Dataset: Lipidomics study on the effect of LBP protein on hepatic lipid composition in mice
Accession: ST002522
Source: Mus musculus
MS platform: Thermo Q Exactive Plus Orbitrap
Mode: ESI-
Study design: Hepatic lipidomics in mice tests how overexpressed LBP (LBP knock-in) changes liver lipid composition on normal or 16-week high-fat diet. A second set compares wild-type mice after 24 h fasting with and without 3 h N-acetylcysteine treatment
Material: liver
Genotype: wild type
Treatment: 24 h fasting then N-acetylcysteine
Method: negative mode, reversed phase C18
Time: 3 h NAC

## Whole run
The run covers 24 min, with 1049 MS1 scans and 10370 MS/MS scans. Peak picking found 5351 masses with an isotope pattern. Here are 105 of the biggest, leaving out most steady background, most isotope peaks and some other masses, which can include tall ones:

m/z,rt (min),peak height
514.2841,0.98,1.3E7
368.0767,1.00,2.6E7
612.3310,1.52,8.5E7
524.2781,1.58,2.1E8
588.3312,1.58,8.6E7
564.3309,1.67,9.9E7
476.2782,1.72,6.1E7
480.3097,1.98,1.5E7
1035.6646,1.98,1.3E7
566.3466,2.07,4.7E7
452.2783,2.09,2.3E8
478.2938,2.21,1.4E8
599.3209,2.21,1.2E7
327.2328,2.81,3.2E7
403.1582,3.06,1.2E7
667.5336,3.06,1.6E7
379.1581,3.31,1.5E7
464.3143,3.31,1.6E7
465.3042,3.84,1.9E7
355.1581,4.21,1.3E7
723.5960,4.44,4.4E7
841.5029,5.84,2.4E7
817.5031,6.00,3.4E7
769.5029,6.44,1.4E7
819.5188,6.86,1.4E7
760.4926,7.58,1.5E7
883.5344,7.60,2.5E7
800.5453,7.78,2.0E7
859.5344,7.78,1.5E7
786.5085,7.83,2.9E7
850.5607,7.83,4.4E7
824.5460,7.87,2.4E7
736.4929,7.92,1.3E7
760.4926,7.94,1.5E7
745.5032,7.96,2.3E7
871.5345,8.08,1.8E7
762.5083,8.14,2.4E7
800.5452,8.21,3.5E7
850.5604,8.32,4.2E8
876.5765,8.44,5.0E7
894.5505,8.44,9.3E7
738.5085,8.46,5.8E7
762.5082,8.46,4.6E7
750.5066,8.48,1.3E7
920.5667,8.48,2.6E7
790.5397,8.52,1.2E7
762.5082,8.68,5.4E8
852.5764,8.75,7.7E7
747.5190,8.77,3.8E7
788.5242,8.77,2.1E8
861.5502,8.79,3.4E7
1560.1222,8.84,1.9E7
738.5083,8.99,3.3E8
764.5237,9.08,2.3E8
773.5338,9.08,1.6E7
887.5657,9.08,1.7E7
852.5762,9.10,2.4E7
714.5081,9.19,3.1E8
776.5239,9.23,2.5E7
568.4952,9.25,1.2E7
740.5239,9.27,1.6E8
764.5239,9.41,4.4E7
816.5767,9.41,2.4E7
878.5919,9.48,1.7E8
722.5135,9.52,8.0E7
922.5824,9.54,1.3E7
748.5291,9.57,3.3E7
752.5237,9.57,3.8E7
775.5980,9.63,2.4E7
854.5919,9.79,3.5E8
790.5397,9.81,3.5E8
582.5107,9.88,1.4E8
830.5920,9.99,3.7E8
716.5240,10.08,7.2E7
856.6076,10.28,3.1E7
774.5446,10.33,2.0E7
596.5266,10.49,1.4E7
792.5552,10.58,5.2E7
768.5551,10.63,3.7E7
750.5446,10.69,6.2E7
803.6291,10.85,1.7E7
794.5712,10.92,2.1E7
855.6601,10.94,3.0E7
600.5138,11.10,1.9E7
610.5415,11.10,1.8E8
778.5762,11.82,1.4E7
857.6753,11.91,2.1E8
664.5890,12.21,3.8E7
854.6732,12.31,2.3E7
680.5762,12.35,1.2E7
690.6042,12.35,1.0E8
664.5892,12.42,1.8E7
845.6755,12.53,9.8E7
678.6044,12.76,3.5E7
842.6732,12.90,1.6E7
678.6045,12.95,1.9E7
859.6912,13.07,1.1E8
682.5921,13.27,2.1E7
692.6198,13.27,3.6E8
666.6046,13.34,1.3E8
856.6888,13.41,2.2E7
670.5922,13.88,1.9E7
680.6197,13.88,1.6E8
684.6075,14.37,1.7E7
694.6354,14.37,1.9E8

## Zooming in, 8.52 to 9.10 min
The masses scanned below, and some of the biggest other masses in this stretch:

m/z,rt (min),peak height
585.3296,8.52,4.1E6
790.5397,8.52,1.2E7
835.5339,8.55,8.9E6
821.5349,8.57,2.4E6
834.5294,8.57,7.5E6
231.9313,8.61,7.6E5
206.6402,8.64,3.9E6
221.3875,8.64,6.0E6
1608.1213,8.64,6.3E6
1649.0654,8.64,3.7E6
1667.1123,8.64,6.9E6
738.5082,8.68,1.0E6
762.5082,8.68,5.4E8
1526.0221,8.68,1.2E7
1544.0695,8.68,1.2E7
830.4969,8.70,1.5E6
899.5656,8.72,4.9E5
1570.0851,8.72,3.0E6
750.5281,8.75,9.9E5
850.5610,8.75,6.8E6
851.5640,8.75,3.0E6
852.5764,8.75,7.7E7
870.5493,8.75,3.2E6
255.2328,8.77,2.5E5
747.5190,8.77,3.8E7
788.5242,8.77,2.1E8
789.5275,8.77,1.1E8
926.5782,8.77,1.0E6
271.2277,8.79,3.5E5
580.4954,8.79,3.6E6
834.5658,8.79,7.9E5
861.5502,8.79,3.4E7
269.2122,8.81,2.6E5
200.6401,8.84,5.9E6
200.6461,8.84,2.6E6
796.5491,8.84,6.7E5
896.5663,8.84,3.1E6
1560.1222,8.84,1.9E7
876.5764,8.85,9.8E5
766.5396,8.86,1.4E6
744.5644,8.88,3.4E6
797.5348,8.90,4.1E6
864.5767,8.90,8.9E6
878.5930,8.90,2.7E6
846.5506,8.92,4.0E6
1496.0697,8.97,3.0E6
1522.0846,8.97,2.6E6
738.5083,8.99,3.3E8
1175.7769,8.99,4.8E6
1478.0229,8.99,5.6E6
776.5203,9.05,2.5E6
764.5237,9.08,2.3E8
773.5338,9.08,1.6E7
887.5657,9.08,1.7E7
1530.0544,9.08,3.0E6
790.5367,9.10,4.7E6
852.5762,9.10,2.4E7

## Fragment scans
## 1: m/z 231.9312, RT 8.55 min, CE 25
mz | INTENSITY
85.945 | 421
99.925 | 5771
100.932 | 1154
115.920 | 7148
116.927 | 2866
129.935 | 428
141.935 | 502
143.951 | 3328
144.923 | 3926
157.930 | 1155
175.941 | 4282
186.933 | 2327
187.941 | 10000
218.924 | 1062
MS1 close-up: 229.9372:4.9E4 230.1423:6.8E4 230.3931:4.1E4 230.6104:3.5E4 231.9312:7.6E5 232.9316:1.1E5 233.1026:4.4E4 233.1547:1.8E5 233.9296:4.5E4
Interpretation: Reads as inorganic or metal-containing ion. (p = 0.80)

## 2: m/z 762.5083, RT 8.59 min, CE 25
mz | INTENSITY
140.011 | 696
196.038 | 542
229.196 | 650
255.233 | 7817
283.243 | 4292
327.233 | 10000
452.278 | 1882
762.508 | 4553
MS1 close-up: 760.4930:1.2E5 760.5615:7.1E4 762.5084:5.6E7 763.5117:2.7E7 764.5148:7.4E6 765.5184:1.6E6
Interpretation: phosphatidylethanolamine; PE 16:0_22:6; C43H74NO8P; [M-H]-.
Peak formulas, by exact mass:
  140.011 C2H7NO4P-
  196.038 C5H11NO5P-
  229.196 C17H25-
  255.233 C16H31O2-
  283.243 C21H31-
  327.233 C22H31O2-
  452.278 C21H43NO7P-
  762.508 precursor

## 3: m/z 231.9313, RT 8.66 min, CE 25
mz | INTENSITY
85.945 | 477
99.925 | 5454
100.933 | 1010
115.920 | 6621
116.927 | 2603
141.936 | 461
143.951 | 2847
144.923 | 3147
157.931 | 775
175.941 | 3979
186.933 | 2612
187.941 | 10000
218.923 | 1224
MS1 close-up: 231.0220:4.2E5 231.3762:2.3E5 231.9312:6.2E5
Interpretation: Reads as inorganic or metal-containing ion. (p = 0.80)

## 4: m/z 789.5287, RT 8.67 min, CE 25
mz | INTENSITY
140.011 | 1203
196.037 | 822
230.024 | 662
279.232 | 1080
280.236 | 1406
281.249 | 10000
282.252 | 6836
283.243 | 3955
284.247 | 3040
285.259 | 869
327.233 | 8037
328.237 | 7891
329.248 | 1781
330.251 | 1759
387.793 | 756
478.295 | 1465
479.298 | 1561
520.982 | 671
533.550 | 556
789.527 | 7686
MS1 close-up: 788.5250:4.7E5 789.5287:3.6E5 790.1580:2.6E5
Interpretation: [M-H]- of PE 40:7, C45H76NO8P. The selected precursor is its M+1 isotope peak. (p = 0.91)

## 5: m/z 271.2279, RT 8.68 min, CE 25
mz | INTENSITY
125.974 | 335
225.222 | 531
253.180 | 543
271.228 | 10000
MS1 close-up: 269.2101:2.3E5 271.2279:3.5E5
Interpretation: Composition C16H31O3-; not identified further.

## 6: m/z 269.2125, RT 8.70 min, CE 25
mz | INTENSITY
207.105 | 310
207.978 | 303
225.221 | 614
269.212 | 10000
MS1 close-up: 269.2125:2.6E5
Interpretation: Tentative composition C16H29O3-. (p = 0.88).
Peak formulas, by exact mass:
  225.221 C15H29O- (loss of CO2)
  269.212 precursor

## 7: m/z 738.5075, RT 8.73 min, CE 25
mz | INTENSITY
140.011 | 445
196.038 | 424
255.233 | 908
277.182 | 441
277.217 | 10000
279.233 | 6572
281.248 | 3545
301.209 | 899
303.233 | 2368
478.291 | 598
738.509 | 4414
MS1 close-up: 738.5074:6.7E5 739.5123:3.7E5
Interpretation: phosphatidylethanolamine; PE 36:4; C41H74NO8P; [M-H]-.
Peak formulas, by exact mass:
  196.038 C5H11NO5P-
  255.233 C16H31O2-
  277.217 C18H29O2-
  279.233 C18H31O2-
  281.248 C18H33O2-
  303.233 C20H31O2-
  738.509 precursor

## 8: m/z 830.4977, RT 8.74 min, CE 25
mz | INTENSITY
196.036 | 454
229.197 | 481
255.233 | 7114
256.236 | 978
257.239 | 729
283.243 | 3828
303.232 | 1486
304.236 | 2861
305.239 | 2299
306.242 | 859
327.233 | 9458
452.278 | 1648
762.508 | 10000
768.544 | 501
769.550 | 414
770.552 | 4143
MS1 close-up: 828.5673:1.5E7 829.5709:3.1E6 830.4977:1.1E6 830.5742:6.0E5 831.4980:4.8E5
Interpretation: Appears at about the same time as scan 2, and together they fit one molecule, C43H74NO8P, as [M-H]- there and [M-H+HCOONa]- here. Likely the lipid PE 38:6 (C43H74NO8P, [M-H+HCOONa]-). Another ion of the same compound would help confirm this. (p = 0.78).
Peak formulas, by exact mass:
  196.036 C3H12NNaO5P-
  229.197 C17H25-
  255.233 C16H31O2-
  283.243 C21H31-
  303.232 C20H31O2-
  327.233 C22H31O2-
  762.508 C43H73NO8P- (loss of CHNaO2)

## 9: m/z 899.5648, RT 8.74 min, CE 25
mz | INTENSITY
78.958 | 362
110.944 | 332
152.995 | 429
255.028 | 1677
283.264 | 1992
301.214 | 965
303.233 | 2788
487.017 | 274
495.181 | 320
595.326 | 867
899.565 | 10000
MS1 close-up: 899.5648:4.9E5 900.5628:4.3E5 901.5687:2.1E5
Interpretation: Composition C48H84O13P-; not identified further. (p = 0.94). Likely class: Glycerophospholipids.
Peak formulas, by exact mass:
  152.995 C3H6O5P-
  255.028 C7H12O8P-
  283.264 C18H35O2-
  303.233 C20H31O2-
  595.326 C28H52O11P-
  899.565 precursor

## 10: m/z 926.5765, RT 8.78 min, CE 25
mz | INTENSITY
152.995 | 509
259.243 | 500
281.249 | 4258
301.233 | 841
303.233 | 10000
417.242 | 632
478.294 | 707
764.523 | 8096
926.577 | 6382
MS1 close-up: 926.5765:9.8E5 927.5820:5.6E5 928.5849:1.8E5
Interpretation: Ion C49H85NO13P-, likely [M-H]- of C49H86NO13P; structure open. (p = 0.84).
Ranked candidates for C49H86NO13P [M-H]-:
  CCCCCC=CCC=CCC=CCC=CCCCC(=O)OC(COC(=O)CCCCCCCC=CCCCCCCCC)COP(=O)(O)OCCNCC1(O)OCC(O)C(O)C1O (in silico) 17%
  other 83%
Peak formulas, by exact mass:
  152.995 C3H6O5P-
  259.243 C19H31-
  281.249 C18H33O2-
  303.233 C20H31O2-
  417.242 C21H38O6P-
  478.294 C23H45NO7P-
  764.523 C43H75NO8P-
  926.577 precursor

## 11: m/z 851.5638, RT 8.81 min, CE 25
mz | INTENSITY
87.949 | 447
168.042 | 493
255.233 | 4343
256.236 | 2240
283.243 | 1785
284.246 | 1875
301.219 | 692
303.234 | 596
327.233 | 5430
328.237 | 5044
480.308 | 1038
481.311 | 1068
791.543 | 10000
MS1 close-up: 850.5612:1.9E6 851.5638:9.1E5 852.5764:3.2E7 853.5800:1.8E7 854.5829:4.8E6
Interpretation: Composition C47H81NO10P-; not identified further. The selected precursor is its M+1 isotope peak.

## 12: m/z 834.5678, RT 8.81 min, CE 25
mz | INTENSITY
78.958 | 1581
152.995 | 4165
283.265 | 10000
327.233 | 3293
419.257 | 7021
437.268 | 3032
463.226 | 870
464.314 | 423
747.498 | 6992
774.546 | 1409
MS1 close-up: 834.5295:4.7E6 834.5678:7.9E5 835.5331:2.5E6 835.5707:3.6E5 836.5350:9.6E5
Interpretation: Composition C47H81NO9P-; not identified further. (p = 0.95) The spectrum may be mixed.
Peak formulas, by exact mass:
  152.995 C3H6O5P-
  327.233 C22H31O2-
  419.257 C21H40O6P-
  437.268 C21H42O7P-
  463.226 C25H36O6P-
  464.314 C23H47NO6P-
  747.498 C43H72O8P- (loss of C4H9NO)

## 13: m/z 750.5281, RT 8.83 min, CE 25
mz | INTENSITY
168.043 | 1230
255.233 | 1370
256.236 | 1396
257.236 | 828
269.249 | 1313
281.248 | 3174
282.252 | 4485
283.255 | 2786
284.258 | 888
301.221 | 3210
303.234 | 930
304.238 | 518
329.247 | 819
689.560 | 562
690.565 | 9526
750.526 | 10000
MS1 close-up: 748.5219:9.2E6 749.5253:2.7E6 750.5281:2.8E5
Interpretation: Composition C39H77NO10P-; not identified further. A better scan would help confirm this.

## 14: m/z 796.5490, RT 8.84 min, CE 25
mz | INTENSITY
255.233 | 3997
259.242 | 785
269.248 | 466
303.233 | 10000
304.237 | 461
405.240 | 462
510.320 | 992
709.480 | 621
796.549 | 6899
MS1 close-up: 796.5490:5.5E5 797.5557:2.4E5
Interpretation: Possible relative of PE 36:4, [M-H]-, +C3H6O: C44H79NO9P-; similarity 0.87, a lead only.

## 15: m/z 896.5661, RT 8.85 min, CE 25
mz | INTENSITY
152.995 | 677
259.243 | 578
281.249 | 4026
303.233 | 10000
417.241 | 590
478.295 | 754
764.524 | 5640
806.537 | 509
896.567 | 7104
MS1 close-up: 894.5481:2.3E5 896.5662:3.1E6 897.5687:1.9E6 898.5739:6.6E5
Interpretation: Tentative composition C48H83NO12P-. (p = 0.60).
Peak formulas, by exact mass:
  152.995 C3H6O5P-
  259.243 C19H31-
  281.249 C18H33O2-
  303.233 C20H31O2-
  417.241 C21H38O6P-
  764.524 C43H75NO8P-
  896.567 precursor

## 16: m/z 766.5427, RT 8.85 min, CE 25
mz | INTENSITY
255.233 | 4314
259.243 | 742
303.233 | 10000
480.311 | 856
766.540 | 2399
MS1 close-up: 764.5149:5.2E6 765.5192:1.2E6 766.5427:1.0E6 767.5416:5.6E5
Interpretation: Ion C43H77NO8P-, likely [M-H]- of C43H78NO8P; structure open. (p = 1.00).
Ranked candidates for C43H78NO8P [M-H]-:
  CCCCCC=CCC=CCC=CCC=CCCCC(=O)OC(COC(=O)CCCCCCCCCCCCCCC)COP(=O)(O)OCCN(C)C 17%
  CCC=CCC=CCC=CCC=CCCCCCCC(=O)OCC(COP(=O)(O)OCCN(C)C)OC(=O)CCCCCCCCCCCCCCC 6%
  other 77%
Peak formulas, by exact mass:
  255.233 C16H31O2-
  259.243 C19H31-
  303.233 C20H31O2-
  480.311 C23H47NO7P-
  766.540 precursor

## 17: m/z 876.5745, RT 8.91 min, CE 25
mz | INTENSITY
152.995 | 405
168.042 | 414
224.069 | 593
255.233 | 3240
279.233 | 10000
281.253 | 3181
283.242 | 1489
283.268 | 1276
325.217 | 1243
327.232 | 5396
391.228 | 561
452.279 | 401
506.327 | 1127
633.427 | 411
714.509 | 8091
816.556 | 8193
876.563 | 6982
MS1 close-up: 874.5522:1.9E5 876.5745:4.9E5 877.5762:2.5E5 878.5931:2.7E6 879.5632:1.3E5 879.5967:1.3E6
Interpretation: Ion C49H83NO10P-, likely [M+HCOO]- of C48H82NO8P; structure open. A better scan would help confirm this. (p = 0.86).
Peak formulas, by exact mass:
  152.995 C3H6O5P-
  224.069 C7H15NO5P-
  255.233 C16H31O2-
  279.233 C18H31O2-
  325.217 C22H29O2-
  327.232 C22H31O2-
  391.228 C26H31O3-
  452.279 C21H43NO7P-
  506.327 C32H44NO4-
  633.427 C37H62O6P-
  816.556 C47H79NO8P- (loss of C2H4O2)

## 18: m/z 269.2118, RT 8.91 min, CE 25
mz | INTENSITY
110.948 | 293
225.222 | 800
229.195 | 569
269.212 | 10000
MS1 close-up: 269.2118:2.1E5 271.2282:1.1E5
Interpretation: Tentative composition C16H29O3-. A better scan would help confirm this.

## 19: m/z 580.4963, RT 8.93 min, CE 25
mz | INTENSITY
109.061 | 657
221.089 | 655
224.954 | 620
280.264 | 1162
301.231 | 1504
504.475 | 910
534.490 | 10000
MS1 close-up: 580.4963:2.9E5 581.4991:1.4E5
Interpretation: Composition C35H66NO5-; not identified further. A better scan would help confirm this. (p = 0.95).
Peak formulas, by exact mass:
  280.264 C18H34NO-
  534.490 C34H64NO3- (loss of CH2O2)

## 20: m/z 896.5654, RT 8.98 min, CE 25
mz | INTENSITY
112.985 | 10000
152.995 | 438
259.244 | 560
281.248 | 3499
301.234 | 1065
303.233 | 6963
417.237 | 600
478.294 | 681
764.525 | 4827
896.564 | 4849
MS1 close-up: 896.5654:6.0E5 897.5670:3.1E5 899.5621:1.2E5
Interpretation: Tentative composition C48H83NO12P-. Another ion of the same compound would help confirm this. (p = 0.87).
Peak formulas, by exact mass:
  152.995 C3H6O5P-
  259.244 C19H31-
  281.248 C18H33O2-
  303.233 C20H31O2-
  478.294 C23H45NO7P-
  764.525 C43H75NO8P-
  896.564 precursor

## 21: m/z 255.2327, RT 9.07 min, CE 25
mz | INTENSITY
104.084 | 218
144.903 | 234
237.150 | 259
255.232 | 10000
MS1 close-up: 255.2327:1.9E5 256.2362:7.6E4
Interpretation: Tentative composition C16H31O2-. A better scan would help confirm this.

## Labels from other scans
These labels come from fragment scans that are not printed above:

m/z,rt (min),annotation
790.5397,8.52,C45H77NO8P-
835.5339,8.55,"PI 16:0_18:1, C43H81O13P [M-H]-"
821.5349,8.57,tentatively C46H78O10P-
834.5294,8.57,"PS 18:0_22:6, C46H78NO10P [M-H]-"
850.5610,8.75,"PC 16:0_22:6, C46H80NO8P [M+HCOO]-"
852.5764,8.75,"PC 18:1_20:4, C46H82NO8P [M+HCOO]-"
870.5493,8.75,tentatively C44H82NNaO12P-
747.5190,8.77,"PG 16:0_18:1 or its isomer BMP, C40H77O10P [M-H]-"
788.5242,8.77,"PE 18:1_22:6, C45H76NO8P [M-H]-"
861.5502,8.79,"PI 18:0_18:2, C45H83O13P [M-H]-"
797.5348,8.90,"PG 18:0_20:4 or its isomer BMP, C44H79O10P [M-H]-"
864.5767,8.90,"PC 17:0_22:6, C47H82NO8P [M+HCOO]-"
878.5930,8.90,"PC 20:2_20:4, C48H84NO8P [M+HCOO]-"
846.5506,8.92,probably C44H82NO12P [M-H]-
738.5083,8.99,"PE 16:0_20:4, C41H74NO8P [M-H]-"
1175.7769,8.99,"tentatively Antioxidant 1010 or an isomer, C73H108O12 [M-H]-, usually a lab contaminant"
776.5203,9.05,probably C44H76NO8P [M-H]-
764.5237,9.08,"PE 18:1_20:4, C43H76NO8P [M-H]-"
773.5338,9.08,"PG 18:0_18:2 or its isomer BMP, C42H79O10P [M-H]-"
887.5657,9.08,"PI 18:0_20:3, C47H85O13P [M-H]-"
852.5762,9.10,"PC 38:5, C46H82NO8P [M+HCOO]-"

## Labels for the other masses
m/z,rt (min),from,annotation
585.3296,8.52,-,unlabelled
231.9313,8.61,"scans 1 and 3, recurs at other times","probably an inorganic or metal-containing ion (perhaps background, or a peak's tail)"
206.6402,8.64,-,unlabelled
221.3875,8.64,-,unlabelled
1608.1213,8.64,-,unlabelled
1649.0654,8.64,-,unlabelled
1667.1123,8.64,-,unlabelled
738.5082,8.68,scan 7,"PE 36:4, C41H74NO8P [M-H]-"
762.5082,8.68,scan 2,"PE 16:0_22:6, C43H74NO8P [M-H]-"
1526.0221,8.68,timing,probably [2M-H]- of the molecule that gives 762.5082 (PE 16:0_22:6)
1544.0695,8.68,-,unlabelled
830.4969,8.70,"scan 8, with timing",probably [M-H+HCOONa]- of the molecule that gives 762.5082 (PE 16:0_22:6)
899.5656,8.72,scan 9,C48H84O13P-
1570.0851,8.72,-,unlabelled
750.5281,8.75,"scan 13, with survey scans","probably an isotope peak of 747.5190, and not the ion that its scan alone suggests"
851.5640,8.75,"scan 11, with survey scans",probably an isotope peak of 850.5610
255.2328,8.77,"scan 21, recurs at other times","tentatively C16H31O2- (perhaps background, or a peak's tail)"
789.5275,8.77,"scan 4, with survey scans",probably an isotope peak of 788.5242
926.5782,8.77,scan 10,probably C49H86NO13P [M-H]-
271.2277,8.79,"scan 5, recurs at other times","probably C16H31O3- (perhaps background, or a peak's tail)"
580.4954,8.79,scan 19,probably C35H66NO5-
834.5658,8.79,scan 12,C47H81NO9P- (the spectrum may be mixed)
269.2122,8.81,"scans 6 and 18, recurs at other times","tentatively C16H29O3- (perhaps background, or a peak's tail)"
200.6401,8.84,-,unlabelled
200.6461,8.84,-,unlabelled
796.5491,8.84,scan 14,unlabelled
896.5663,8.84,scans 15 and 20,tentatively C48H83NO12P-
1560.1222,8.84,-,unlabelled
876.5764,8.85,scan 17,probably C48H82NO8P [M+HCOO]-
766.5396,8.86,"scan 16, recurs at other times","probably C43H78NO8P [M-H]- (perhaps background, or a peak's tail)"
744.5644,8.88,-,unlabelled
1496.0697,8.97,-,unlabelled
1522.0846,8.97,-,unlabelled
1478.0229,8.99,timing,probably [2M-H]- of the molecule that gives 738.5083 (PE 16:0_20:4)
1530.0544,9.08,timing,probably [2M-H]- of the molecule that gives 764.5237 (PE 18:1_20:4)
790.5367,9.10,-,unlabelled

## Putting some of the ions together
- At 8.68 min, 3 masses probably come from one molecule, PE 16:0_22:6 (C43H74NO8P): 762.5082 [M-H]-, 830.4969 [M-H+HCOONa]- and 1526.0221 [2M-H]-.
- At 8.99 min, 2 masses probably come from one molecule, PE 16:0_20:4 (C41H74NO8P): 738.5083 [M-H]- and 1478.0229 [2M-H]-.
- At 9.08 min, 2 masses probably come from one molecule, PE 18:1_20:4 (C43H76NO8P): 764.5237 [M-H]- and 1530.0544 [2M-H]-.